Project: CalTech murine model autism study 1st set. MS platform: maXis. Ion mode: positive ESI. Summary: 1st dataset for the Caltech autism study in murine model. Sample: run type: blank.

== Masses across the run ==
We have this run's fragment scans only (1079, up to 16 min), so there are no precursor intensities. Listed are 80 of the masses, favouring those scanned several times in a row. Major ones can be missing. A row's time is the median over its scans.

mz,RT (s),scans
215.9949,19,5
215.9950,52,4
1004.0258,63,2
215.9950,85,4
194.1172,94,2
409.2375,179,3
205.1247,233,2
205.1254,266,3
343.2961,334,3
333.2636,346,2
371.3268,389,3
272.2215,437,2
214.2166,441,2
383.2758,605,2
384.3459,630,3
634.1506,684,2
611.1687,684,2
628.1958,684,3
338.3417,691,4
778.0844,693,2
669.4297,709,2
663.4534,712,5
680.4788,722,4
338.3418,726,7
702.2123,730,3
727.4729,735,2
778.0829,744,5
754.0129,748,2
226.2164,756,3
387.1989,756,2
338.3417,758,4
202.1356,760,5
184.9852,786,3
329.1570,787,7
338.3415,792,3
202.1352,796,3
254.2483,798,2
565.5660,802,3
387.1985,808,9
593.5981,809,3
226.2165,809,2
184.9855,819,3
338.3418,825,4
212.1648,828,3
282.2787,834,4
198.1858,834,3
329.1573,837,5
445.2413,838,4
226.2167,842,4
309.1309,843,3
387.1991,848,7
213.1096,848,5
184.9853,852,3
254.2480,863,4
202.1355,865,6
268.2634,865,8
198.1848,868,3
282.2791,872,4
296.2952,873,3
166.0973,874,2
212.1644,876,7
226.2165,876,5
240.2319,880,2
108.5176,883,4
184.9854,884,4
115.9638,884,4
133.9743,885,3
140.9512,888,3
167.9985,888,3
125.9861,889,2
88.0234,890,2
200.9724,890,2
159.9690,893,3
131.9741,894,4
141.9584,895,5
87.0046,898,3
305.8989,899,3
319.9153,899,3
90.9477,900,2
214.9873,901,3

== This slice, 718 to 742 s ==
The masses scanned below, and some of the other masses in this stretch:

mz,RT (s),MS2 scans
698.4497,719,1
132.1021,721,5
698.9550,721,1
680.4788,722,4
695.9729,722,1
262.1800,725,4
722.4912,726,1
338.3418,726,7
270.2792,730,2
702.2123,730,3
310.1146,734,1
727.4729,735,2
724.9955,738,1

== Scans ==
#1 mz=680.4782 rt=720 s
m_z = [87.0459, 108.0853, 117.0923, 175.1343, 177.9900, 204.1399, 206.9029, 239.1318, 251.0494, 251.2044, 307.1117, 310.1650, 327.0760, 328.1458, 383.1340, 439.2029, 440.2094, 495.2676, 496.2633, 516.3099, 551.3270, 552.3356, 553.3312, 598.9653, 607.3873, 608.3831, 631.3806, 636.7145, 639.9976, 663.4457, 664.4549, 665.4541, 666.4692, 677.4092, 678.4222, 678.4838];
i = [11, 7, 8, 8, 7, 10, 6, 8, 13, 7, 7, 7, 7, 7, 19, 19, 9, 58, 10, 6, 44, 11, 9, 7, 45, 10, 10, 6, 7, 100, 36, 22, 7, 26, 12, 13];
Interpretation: Tentative composition C42H67NO4P+. Estimated probability 0.62.
Annotated peaks:
  307.1117 C23H15O+
  327.0760 C18H16O4P+
  439.2029 C26H32O4P+
  495.2676 C30H40O4P+
  551.3270 C34H48O4P+
  552.3356 C34H49O4P+•
  607.3873 C38H56O4P+ (C4H11N lost)
  608.3831 C37H55NO4P+ (C5H12 lost)
  664.4549 C42H65O4P+•
  665.4541 C41H64NO4P+•

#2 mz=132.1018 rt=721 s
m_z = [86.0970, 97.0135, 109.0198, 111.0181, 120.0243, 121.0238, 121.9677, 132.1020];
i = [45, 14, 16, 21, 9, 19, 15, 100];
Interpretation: [M+H]+ of C6H13NO2; a weak lead is Leucine, CC(C)CC(N)C(=O)O or something close to it.

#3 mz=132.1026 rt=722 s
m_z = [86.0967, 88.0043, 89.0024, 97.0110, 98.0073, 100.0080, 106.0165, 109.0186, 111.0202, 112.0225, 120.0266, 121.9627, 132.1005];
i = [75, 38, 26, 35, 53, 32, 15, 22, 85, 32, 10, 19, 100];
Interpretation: Ion C6H14NO2+, likely [M+H]+ of C6H13NO2; structure open. Much of the strong signal is not assigned to this ion.

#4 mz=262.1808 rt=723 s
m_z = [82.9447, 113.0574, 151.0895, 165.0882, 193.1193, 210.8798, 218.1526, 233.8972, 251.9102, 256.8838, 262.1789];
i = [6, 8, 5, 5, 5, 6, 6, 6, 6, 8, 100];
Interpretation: Tentative composition C16H24NO2+. This scan alone may not settle the call.

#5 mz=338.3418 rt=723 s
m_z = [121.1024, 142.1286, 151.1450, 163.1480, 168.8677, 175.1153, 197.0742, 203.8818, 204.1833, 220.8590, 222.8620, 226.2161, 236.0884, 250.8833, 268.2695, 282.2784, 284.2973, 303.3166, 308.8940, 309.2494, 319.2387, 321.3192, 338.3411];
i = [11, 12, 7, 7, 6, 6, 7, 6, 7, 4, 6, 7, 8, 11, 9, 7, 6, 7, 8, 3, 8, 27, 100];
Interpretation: Tentative composition C22H44NO+. This scan alone may not settle the call.

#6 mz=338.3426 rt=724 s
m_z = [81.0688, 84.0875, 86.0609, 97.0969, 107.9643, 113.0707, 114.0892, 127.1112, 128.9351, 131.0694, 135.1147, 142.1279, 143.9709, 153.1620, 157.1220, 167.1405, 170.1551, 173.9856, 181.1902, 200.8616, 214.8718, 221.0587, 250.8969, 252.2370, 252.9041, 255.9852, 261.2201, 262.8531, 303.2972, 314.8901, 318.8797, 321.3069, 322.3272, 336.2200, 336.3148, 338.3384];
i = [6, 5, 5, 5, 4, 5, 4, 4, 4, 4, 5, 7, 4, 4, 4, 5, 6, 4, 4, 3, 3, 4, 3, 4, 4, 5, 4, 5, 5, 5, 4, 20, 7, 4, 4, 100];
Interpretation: Tentative composition C22H44NO+. This scan alone may not settle the call.

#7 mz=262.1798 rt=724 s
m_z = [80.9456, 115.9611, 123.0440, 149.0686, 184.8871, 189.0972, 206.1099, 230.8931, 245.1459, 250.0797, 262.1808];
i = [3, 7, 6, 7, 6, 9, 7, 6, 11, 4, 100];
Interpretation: Tentative composition C16H24NO2+.

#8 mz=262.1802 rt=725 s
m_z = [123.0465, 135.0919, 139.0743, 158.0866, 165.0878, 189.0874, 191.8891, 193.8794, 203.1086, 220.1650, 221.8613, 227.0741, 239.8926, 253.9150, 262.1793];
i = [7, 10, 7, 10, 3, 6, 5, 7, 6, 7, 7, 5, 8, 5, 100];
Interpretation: Tentative composition C16H24NO2+. This scan alone may not settle the call.

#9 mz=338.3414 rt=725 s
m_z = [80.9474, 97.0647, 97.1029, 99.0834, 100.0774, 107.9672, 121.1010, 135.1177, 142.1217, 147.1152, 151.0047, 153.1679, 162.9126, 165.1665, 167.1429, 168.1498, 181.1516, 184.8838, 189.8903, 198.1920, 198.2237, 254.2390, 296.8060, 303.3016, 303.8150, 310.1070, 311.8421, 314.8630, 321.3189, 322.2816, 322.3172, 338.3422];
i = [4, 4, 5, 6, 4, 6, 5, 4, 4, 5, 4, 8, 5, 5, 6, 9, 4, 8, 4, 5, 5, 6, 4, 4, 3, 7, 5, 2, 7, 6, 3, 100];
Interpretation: Tentatively the lipid FA 22:1 amide (C22H43NO, [M+H]+).

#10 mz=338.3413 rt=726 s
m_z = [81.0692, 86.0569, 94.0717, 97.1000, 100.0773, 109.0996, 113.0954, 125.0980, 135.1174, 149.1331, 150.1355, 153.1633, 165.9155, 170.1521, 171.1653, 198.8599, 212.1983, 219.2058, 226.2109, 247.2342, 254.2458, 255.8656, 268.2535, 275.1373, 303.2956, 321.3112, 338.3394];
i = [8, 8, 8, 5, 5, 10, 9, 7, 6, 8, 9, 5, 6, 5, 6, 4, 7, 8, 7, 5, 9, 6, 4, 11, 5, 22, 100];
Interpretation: Ion C22H44NO+, likely [M+H]+ of C22H43NO; structure open.

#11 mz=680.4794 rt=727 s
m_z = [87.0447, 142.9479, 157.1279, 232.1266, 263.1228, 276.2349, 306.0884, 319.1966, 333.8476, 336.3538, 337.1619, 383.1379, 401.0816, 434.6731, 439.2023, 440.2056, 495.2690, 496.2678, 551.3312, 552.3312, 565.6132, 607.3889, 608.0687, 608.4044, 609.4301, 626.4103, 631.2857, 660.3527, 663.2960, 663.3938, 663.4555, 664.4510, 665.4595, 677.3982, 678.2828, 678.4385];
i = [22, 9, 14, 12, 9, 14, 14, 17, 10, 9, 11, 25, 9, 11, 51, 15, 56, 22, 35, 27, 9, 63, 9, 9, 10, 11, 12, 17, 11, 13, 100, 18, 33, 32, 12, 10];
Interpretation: Tentative composition C42H67NO4P+. This scan alone may not settle the call.

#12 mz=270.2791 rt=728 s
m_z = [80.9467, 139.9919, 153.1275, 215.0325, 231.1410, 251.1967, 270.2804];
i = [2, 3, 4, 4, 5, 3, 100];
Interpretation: Tentative composition C17H36NO+. This scan alone may not settle the call.

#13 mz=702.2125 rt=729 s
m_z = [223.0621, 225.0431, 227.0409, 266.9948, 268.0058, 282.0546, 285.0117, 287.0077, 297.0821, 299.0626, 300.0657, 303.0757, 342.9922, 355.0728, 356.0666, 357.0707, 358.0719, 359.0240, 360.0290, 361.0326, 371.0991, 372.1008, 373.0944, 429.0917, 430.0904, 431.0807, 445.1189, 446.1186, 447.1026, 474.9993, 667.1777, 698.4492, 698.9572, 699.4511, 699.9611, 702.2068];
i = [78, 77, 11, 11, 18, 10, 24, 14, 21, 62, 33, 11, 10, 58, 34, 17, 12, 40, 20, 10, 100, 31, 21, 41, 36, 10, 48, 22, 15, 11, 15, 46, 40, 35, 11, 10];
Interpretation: Likely siloxane background ion. This scan alone may not settle the call. Estimated probability 0.93.

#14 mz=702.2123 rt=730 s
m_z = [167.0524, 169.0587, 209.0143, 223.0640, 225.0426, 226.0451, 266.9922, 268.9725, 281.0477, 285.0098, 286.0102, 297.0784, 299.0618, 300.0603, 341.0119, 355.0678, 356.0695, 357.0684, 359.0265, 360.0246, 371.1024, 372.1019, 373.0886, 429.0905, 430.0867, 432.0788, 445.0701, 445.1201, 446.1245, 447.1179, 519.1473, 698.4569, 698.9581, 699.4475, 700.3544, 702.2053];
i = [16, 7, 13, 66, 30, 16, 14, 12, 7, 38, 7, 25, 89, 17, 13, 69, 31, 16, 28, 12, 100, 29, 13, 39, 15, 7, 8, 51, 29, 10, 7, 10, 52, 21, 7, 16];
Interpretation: Likely siloxane background ion. Estimated probability 0.95.

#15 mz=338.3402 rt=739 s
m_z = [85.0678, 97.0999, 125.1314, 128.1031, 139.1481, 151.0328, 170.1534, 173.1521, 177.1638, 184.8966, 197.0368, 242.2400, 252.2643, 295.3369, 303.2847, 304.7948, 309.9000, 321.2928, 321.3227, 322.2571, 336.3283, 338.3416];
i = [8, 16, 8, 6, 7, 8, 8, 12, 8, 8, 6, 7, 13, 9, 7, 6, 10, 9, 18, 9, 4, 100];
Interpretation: Tentative composition C22H44NO+. This scan alone may not settle the call.

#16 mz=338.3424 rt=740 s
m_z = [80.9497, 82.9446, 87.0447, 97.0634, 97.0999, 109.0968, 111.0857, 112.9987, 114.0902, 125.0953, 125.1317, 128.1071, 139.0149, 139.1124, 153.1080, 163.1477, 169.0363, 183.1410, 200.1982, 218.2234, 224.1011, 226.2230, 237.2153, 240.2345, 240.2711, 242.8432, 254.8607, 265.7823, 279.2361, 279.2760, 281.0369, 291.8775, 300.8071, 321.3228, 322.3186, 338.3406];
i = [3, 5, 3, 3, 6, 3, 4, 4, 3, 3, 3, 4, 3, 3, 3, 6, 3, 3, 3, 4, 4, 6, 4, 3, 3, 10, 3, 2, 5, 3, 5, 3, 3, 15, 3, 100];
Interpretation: Tentative composition C22H44NO+. This scan alone may not settle the call.

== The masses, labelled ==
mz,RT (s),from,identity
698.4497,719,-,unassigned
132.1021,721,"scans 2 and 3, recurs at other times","tentatively Leucine or an isomer, C6H13NO2 [M+H]+ (perhaps background, or a peak's tail)"
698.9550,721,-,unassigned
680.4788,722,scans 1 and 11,tentatively C42H67NO4P+
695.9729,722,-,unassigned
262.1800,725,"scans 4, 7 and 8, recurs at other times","tentatively C16H24NO2+ (perhaps background, or a peak's tail)"
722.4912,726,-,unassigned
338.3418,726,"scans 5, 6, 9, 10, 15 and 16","tentatively FA 22:1 amide, C22H43NO [M+H]+, usually a lab contaminant"
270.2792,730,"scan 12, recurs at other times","tentatively C17H36NO+ (perhaps background, or a peak's tail)"
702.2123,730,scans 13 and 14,probably a siloxane background ion
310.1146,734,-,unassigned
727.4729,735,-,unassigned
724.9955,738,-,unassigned